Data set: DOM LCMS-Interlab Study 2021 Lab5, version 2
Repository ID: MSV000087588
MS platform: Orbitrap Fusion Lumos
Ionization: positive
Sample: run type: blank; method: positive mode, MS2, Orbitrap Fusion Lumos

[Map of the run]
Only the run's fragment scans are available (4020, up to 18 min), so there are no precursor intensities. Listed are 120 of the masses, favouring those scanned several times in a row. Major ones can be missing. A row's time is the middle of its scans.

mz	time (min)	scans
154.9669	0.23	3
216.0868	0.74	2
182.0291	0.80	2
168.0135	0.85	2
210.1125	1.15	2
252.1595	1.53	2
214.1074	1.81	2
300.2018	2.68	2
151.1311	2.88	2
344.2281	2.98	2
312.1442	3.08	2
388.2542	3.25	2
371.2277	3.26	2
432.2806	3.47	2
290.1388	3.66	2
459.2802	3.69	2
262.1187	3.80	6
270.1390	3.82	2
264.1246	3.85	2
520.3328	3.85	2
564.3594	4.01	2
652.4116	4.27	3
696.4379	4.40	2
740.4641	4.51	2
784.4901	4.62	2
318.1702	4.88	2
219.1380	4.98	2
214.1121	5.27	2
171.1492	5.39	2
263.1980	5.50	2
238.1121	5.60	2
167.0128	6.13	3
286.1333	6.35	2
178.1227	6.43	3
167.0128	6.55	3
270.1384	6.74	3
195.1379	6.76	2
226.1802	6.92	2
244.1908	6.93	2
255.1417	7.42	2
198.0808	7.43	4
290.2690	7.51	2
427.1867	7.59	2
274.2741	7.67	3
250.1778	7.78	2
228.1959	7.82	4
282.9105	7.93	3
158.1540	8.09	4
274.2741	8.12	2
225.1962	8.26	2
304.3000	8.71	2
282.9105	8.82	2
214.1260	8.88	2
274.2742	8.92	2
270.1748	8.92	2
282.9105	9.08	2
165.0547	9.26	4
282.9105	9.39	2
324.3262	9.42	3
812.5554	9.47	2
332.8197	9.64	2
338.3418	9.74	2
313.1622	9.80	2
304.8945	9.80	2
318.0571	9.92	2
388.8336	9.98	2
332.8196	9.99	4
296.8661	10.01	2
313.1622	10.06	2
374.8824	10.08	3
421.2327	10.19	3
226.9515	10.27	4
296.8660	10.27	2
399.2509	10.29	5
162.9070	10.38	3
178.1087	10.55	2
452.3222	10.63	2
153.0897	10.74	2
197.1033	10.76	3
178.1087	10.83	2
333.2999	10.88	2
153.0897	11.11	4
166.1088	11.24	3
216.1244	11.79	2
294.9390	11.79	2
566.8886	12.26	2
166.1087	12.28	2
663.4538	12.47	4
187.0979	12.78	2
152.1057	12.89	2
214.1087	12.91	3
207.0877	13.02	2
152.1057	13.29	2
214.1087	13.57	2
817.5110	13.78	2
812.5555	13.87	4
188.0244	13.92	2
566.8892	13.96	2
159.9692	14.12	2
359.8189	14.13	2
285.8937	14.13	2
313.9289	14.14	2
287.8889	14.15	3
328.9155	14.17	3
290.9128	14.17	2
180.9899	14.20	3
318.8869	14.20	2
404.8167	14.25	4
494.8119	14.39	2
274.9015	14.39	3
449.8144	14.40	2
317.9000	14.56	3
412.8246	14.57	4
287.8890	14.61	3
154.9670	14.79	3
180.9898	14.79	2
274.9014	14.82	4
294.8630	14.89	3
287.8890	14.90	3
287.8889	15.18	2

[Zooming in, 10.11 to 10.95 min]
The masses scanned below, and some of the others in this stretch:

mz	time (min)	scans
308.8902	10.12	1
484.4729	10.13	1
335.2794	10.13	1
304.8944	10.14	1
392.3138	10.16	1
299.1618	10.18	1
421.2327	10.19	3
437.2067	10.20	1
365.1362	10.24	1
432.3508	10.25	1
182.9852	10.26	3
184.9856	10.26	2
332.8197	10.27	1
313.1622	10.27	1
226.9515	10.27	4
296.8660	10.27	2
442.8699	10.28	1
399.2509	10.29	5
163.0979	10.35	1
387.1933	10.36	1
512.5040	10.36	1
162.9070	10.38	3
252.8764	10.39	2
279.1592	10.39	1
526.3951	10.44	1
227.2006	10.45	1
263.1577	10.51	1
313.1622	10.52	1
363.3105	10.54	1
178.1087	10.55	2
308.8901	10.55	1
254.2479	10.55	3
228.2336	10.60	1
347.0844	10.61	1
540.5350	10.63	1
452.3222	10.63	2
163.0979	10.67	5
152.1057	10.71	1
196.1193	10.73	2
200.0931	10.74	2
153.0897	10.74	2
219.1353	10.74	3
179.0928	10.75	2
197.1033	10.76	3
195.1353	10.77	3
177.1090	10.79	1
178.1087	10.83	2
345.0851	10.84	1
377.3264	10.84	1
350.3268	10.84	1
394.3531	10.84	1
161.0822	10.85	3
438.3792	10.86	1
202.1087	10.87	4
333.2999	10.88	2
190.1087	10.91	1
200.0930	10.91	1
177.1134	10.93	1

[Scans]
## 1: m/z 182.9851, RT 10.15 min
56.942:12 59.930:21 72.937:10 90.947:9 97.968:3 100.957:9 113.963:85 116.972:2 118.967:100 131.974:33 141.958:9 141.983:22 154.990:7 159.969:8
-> Reads as inorganic or metal-containing ion. Confidence 0.80.

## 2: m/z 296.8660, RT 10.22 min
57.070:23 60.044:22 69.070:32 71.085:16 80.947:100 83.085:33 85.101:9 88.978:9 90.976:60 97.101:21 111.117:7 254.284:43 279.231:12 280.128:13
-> Fragments with one fitting formula: 85.101 C6H13+, 83.085 C6H11+, 71.085 C5H11+, 69.070 C5H9+, 60.044 C2H6NO+, 57.070 C4H9+.

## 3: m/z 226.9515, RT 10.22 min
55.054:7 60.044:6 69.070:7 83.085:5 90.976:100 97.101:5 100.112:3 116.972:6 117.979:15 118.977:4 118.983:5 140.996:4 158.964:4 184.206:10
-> Reads as salt cluster ion. Confidence 0.95.

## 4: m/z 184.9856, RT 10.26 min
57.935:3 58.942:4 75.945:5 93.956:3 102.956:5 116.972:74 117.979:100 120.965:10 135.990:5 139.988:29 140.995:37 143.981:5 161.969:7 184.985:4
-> Reads as inorganic or metal-containing ion. Confidence 0.80.

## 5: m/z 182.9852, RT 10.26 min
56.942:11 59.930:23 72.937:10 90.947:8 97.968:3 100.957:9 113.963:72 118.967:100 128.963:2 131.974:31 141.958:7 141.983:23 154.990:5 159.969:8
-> Reads as inorganic or metal-containing ion. Confidence 0.80.

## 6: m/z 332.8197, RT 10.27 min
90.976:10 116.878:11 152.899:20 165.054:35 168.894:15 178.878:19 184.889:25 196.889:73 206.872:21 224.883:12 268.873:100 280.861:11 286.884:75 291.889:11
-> Reads as inorganic or metal-containing ion. Confidence 0.80.

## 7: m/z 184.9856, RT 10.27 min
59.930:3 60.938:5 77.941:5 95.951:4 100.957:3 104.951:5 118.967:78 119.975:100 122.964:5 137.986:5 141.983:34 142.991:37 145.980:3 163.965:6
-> Reads as inorganic or metal-containing ion. Confidence 0.80.

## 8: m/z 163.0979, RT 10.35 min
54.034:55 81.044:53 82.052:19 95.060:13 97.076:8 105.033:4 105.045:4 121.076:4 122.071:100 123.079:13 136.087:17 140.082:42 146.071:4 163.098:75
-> The ion is C8H11N4+. Confidence 1.00.
Peak formulas, by exact mass: 54.034 = C3H4N+; 81.044 = C4H5N2+ (loss of C4H6N2); 95.060 = C5H7N2+ (loss of C3H4N2); 97.076 = C5H9N2+ (loss of C3H2N2); 122.071 = C6H8N3+ (loss of C2H3N); 123.079 = C6H9N3+•; 136.087 = C7H10N3+ (loss of HCN); 163.098 = C8H11N4+ (precursor)

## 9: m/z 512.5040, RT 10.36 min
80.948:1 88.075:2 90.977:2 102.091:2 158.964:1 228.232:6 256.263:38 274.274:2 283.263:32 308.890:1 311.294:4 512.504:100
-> The ion is C32H66NO3+. Confidence 0.99.
Peak formulas, by exact mass: 88.075 = C4H10NO+; 102.091 = C5H12NO+; 228.232 = C14H30NO+; 256.263 = C16H34NO+; 274.274 = C16H36NO2+; 283.263 = C18H35O2+; 311.294 = C20H39O2+; 512.504 = C32H66NO3+ (precursor)

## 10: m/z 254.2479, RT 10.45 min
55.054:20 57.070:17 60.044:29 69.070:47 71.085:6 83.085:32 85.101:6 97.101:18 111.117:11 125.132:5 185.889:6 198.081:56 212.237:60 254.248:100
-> The ion is C16H32NO+. Confidence 0.99.
Peak formulas, by exact mass: 55.054 = C4H7+; 57.070 = C4H9+; 60.044 = C2H6NO+; 69.070 = C5H9+; 71.085 = C5H11+; 83.085 = C6H11+; 85.101 = C6H13+; 97.101 = C7H13+; 111.117 = C8H15+; 125.132 = C9H17+; 212.237 = C14H30N+ (loss of C2H2O); 254.248 = C16H32NO+ (precursor)

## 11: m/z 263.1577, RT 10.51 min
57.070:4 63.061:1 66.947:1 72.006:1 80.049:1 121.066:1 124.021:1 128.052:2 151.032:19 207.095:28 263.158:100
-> Tentative composition C15H23N2S+. Confidence 0.87.
Peak formulas, by exact mass: 57.070 = C4H9+; 128.052 = C6H10NS+; 151.032 = C7H7N2S+; 207.095 = C11H15N2S+ (loss of C4H8); 263.158 = C15H23N2S+ (precursor)

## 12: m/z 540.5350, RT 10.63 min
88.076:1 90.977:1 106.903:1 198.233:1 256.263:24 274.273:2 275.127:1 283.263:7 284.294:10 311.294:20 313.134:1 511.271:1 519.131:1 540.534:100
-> The ion is C34H70NO3+. Confidence 0.99.
Peak formulas, by exact mass: 256.263 = C16H34NO+; 274.273 = C16H36NO2+; 283.263 = C18H35O2+; 284.294 = C18H38NO+; 311.294 = C20H39O2+; 540.534 = C34H70NO3+ (precursor)

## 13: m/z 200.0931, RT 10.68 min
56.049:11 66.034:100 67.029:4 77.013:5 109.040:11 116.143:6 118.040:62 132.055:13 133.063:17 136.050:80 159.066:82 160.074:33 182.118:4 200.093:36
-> The ion is C10H10N5+. Confidence 1.00.
Peak formulas, by exact mass: 56.049 = C3H6N+; 66.034 = C4H4N+; 67.029 = C3H3N2+; 77.013 = C4HN2+; 118.040 = C6H4N3+ (loss of C4H6N2); 132.055 = C7H6N3+ (loss of C3H4N2); 133.063 = C7H7N3+•; 159.066 = C8H7N4+ (loss of C2H3N); 160.074 = C8H8N4+•; 200.093 = C10H10N5+ (precursor)

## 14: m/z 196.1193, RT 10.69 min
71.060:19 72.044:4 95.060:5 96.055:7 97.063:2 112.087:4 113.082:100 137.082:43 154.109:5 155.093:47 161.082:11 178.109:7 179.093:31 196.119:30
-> The ion is C8H14N5O+. Confidence 0.99.
Peak formulas, by exact mass: 71.060 = C3H7N2+; 95.060 = C5H7N2+; 96.055 = C4H6N3+; 113.082 = C4H9N4+ (loss of C4H5NO); 137.082 = C6H9N4+ (loss of C2H5NO); 154.109 = C6H12N5+ (loss of C2H2O); 155.093 = C6H11N4O+ (loss of C2H3N); 161.082 = C8H9N4+ (loss of H2O + NH3); 178.109 = C8H12N5+ (loss of H2O); 179.093 = C8H11N4O+ (loss of NH3); 196.119 = C8H14N5O+ (precursor)

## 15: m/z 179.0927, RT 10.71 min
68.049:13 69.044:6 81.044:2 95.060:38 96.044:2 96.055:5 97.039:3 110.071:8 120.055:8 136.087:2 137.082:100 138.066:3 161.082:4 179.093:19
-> The ion is C8H11N4O+. Confidence 1.00.
Peak formulas, by exact mass: 68.049 = C4H6N+; 69.044 = C3H5N2+; 95.060 = C5H7N2+ (loss of C3H4N2O); 96.055 = C4H6N3+ (loss of C4H5NO); 110.071 = C5H8N3+ (loss of C3H3NO); 120.055 = C6H6N3+ (loss of C2H5NO); 137.082 = C6H9N4+ (loss of C2H2O); 161.082 = C8H9N4+ (loss of H2O); 179.093 = C8H11N4O+ (precursor)

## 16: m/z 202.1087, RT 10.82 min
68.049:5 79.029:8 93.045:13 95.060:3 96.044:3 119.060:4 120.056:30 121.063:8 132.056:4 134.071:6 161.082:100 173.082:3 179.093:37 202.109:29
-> The ion is C10H12N5+. Confidence 1.00.
Peak formulas, by exact mass: 68.049 = C4H6N+; 79.029 = C4H3N2+; 93.045 = C5H5N2+; 120.056 = C6H6N3+ (loss of C4H6N2); 134.071 = C7H8N3+ (loss of C3H4N2); 161.082 = C8H9N4+ (loss of C2H3N); 202.109 = C10H12N5+ (precursor)

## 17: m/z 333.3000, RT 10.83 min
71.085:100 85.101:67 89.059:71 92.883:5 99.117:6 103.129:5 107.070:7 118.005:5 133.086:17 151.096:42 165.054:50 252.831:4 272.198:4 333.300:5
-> The ion is C19H41O4+. Confidence 1.00.
Peak formulas, by exact mass: 71.085 = C5H11+; 85.101 = C6H13+; 99.117 = C7H15+; 107.070 = C4H11O3+; 151.096 = C6H15O4+; 333.300 = C19H41O4+ (precursor)

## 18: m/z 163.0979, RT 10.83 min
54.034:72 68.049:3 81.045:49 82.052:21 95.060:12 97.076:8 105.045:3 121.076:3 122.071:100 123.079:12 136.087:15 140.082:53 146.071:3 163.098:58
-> The ion is C8H11N4+. Confidence 1.00.
Peak formulas, by exact mass: 54.034 = C3H4N+; 81.045 = C4H5N2+ (loss of C4H6N2); 95.060 = C5H7N2+ (loss of C3H4N2); 97.076 = C5H9N2+ (loss of C3H2N2); 122.071 = C6H8N3+ (loss of C2H3N); 123.079 = C6H9N3+•; 136.087 = C7H10N3+ (loss of HCN); 163.098 = C8H11N4+ (precursor)

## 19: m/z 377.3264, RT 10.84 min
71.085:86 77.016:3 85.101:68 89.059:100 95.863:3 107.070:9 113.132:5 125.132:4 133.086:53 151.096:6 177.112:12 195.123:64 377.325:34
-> The ion is C21H45O5+. Confidence 1.00. Likely class: Organooxygen compounds.
Peak formulas, by exact mass: 71.085 = C5H11+; 85.101 = C6H13+; 107.070 = C4H11O3+; 113.132 = C8H17+; 151.096 = C6H15O4+; 195.123 = C8H19O5+; 377.325 = C21H45O5+ (precursor)

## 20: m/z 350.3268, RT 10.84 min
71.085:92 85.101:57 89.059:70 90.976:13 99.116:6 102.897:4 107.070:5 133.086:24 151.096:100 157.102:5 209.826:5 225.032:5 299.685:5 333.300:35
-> [M+NH4]+ of C19H40O4; a weak lead is 2-[2-(2-tridecoxyethoxy)ethoxy]ethanol, CCCCCCCCCCCCCOCCOCCOCCO or something close to it. Confidence 0.56. Likely class: Organooxygen compounds.
Peak formulas, by exact mass: 71.085 = C5H11+; 85.101 = C6H13+; 99.116 = C7H15+; 107.070 = C4H11O3+; 151.096 = C6H15O4+; 333.300 = C19H41O4+ (loss of NH3)

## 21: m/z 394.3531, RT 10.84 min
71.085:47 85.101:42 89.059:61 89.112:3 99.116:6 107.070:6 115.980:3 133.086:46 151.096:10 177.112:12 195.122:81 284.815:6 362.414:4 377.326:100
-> Ion C21H48NO5+, likely [M+NH4]+ of C21H44O5; structure open. Confidence 0.96.
Peak formulas, by exact mass: 71.085 = C5H11+; 85.101 = C6H13+; 99.116 = C7H15+; 107.070 = C4H11O3+; 151.096 = C6H15O4+; 195.122 = C8H19O5+; 377.326 = C21H45O5+ (loss of NH3)

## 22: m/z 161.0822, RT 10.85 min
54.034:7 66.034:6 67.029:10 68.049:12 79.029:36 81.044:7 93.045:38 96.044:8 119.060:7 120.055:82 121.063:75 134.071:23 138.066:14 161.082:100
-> The ion is C8H9N4+. Confidence 1.00.
Peak formulas, by exact mass: 54.034 = C3H4N+; 66.034 = C4H4N+ (loss of C4H5N3); 67.029 = C3H3N2+ (loss of C5H6N2); 68.049 = C4H6N+ (loss of C4H3N3); 79.029 = C4H3N2+ (loss of C4H6N2); 81.044 = C4H5N2+ (loss of C4H4N2); 93.045 = C5H5N2+ (loss of C3H4N2); 119.060 = C7H7N2+ (loss of CH2N2); 120.055 = C6H6N3+ (loss of C2H3N); 121.063 = C6H7N3+•; 134.071 = C7H8N3+ (loss of HCN); 161.082 = C8H9N4+ (precursor)

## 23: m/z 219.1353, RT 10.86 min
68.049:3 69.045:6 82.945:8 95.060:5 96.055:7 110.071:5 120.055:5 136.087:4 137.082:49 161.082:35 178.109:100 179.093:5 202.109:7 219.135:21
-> The ion is C10H15N6+. Confidence 1.00.
Peak formulas, by exact mass: 69.045 = C3H5N2+; 95.060 = C5H7N2+; 96.055 = C4H6N3+; 110.071 = C5H8N3+; 120.055 = C6H6N3+ (loss of C4H9N3); 136.087 = C7H10N3+ (loss of C3H5N3); 137.082 = C6H9N4+ (loss of C4H6N2); 161.082 = C8H9N4+ (loss of C2H6N2); 178.109 = C8H12N5+ (loss of C2H3N); 202.109 = C10H12N5+ (loss of NH3); 219.135 = C10H15N6+ (precursor)

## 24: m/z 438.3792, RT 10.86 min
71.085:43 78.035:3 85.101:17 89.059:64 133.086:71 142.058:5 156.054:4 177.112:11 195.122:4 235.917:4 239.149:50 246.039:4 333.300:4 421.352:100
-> Ion C23H52NO6+, likely [M+NH4]+ of C23H48O6; structure open. Confidence 0.96.
Peak formulas, by exact mass: 71.085 = C5H11+; 85.101 = C6H13+; 239.149 = C10H23O6+; 333.300 = C19H41O4+; 421.352 = C23H49O6+ (loss of NH3)

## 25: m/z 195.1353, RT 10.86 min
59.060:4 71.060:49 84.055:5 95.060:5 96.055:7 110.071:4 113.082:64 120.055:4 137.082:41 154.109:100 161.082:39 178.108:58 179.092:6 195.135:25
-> The ion is C8H15N6+. Confidence 0.99.
Peak formulas, by exact mass: 71.060 = C3H7N2+; 84.055 = C3H6N3+; 95.060 = C5H7N2+; 96.055 = C4H6N3+ (loss of C4H9N3); 110.071 = C5H8N3+ (loss of C3H7N3); 113.082 = C4H9N4+ (loss of C4H6N2); 137.082 = C6H9N4+ (loss of C2H6N2); 154.109 = C6H12N5+ (loss of C2H3N); 178.108 = C8H12N5+ (loss of NH3); 195.135 = C8H15N6+ (precursor)

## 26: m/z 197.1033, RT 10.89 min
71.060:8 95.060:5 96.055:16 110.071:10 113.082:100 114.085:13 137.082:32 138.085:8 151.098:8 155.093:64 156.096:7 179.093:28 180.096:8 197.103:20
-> Ion C8H13N4O2+, likely [M+H]+ of C8H12N4O2; structure open. Confidence 0.95.
Peak formulas, by exact mass: 71.060 = C3H7N2+; 95.060 = C5H7N2+; 96.055 = C4H6N3+; 110.071 = C5H8N3+ (loss of C3H5NO2); 113.082 = C4H9N4+ (loss of C4H4O2); 137.082 = C6H9N4+ (loss of C2H4O2); 151.098 = C7H11N4+ (loss of CH2O2); 155.093 = C6H11N4O+ (loss of C2H2O); 179.093 = C8H11N4O+ (loss of H2O); 197.103 = C8H13N4O2+ (precursor)

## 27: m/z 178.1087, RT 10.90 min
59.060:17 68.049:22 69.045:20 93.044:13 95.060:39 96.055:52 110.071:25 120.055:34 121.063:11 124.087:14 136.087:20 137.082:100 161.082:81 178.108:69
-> The ion is C8H12N5+. Confidence 1.00.
Peak formulas, by exact mass: 59.060 = C2H7N2+; 68.049 = C4H6N+; 69.045 = C3H5N2+; 93.044 = C5H5N2+ (loss of C3H7N3); 95.060 = C5H7N2+ (loss of C3H5N3); 96.055 = C4H6N3+ (loss of C4H6N2); 110.071 = C5H8N3+ (loss of C3H4N2); 120.055 = C6H6N3+ (loss of C2H6N2); 121.063 = C6H7N3+•; 124.087 = C6H10N3+ (loss of C2H2N2); 136.087 = C7H10N3+ (loss of CH2N2); 137.082 = C6H9N4+ (loss of C2H3N); 161.082 = C8H9N4+ (loss of NH3); 178.108 = C8H12N5+ (precursor)

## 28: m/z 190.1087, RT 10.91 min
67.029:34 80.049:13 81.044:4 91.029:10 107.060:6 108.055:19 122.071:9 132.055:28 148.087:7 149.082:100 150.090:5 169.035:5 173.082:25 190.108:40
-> The ion is C9H12N5+. Confidence 0.99.
Peak formulas, by exact mass: 67.029 = C3H3N2+; 80.049 = C5H6N+; 81.044 = C4H5N2+; 91.029 = C5H3N2+ (loss of C4H9N3); 107.060 = C6H7N2+ (loss of C3H5N3); 108.055 = C5H6N3+ (loss of C4H6N2); 122.071 = C6H8N3+ (loss of C3H4N2); 132.055 = C7H6N3+ (loss of C2H6N2); 148.087 = C8H10N3+ (loss of CH2N2); 149.082 = C7H9N4+ (loss of C2H3N); 173.082 = C9H9N4+ (loss of NH3); 190.108 = C9H12N5+ (precursor)

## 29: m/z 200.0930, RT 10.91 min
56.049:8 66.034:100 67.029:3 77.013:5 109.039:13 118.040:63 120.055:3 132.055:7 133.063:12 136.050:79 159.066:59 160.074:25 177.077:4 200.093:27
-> The ion is C10H10N5+. Confidence 1.00.
Peak formulas, by exact mass: 56.049 = C3H6N+; 66.034 = C4H4N+; 77.013 = C4HN2+; 118.040 = C6H4N3+ (loss of C4H6N2); 132.055 = C7H6N3+ (loss of C3H4N2); 133.063 = C7H7N3+•; 159.066 = C8H7N4+ (loss of C2H3N); 160.074 = C8H8N4+•; 200.093 = C10H10N5+ (precursor)

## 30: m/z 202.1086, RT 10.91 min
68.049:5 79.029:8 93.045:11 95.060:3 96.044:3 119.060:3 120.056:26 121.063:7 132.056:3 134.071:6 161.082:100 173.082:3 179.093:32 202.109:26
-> The ion is C10H12N5+. Confidence 1.00.
Peak formulas, by exact mass: 68.049 = C4H6N+; 79.029 = C4H3N2+; 93.045 = C5H5N2+; 120.056 = C6H6N3+ (loss of C4H6N2); 134.071 = C7H8N3+ (loss of C3H4N2); 161.082 = C8H9N4+ (loss of C2H3N); 202.109 = C10H12N5+ (precursor)

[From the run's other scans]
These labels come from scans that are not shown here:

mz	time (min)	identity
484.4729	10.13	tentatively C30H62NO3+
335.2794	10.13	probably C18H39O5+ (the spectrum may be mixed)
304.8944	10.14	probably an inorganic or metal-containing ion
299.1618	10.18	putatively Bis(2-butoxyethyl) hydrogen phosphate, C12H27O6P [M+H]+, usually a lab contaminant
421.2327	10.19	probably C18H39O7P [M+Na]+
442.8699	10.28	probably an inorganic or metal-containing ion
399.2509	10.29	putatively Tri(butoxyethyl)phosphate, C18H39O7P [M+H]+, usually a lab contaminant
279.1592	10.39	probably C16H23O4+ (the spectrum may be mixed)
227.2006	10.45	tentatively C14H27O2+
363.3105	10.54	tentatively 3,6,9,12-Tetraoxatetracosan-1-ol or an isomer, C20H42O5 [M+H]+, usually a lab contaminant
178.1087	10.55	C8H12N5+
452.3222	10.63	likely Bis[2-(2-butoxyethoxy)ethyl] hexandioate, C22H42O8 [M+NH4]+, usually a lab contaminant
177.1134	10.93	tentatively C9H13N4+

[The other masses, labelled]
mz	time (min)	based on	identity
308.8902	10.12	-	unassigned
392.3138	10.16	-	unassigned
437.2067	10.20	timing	probably [M+K]+ of the molecule that gives 421.2327 (C18H39O7P)
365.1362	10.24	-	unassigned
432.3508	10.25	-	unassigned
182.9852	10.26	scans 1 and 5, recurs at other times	probably an inorganic or metal-containing ion (perhaps background, or a peak's tail)
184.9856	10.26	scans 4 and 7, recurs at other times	probably an inorganic or metal-containing ion (perhaps background, or a peak's tail)
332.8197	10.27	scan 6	probably an inorganic or metal-containing ion
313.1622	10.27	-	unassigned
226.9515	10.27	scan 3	probably a salt cluster ion
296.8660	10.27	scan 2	unassigned
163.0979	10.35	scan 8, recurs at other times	C8H11N4+ (perhaps background, or a peak's tail)
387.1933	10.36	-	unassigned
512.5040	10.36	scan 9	C32H66NO3+
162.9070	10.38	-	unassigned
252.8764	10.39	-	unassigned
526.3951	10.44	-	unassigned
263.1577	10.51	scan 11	tentatively C15H23N2S+
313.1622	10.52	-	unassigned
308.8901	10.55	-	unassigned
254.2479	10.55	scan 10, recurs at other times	C16H32NO+ (perhaps background, or a peak's tail)
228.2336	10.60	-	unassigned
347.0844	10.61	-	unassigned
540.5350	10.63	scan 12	C34H70NO3+
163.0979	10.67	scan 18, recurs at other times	C8H11N4+ (perhaps background, or a peak's tail)
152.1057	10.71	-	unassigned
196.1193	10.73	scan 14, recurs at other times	C8H14N5O+ (perhaps background, or a peak's tail)
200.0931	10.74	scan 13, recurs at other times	C10H10N5+ (perhaps background, or a peak's tail)
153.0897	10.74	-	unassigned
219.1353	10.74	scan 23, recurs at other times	C10H15N6+ (perhaps background, or a peak's tail)
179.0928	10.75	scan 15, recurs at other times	C8H11N4O+ (perhaps background, or a peak's tail)
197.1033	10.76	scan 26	probably C8H12N4O2 [M+H]+
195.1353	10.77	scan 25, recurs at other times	C8H15N6+ (perhaps background, or a peak's tail)
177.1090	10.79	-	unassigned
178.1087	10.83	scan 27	C8H12N5+
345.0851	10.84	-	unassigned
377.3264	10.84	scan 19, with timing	probably [M+H]+ of the molecule that gives 394.3531 (C21H44O5)
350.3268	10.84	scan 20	tentatively 2-[2-(2-tridecoxyethoxy)ethoxy]ethanol or an isomer, C19H40O4 [M+NH4]+, usually a lab contaminant
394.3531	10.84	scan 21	probably C21H44O5 [M+NH4]+
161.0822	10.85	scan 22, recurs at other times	C8H9N4+ (perhaps background, or a peak's tail)
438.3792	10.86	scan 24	probably C23H48O6 [M+NH4]+
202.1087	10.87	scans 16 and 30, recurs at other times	C10H12N5+ (perhaps background, or a peak's tail)
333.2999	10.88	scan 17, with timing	probably [M+H]+ of the molecule that gives 350.3268 (tentatively 2-[2-(2-tridecoxyethoxy)ethoxy]ethanol or an isomer), usually a lab contaminant
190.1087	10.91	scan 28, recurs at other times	C9H12N5+ (perhaps background, or a peak's tail)
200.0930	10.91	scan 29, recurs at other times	C10H10N5+ (perhaps background, or a peak's tail)

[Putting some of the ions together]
- At 10.19 min, 2 masses probably come from one molecule, C18H39O7P: 421.2327 [M+Na]+ and 437.2067 [M+K]+.
- At 10.84 min, 2 masses probably come from one molecule, tentatively 2-[2-(2-tridecoxyethoxy)ethoxy]ethanol or an isomer (C19H40O4), usually a lab contaminant: 350.3268 [M+NH4]+ and 333.2999 [M+H]+.
- At 10.84 min, 2 masses probably come from one molecule, C21H44O5: 394.3531 [M+NH4]+ and 377.3264 [M+H]+.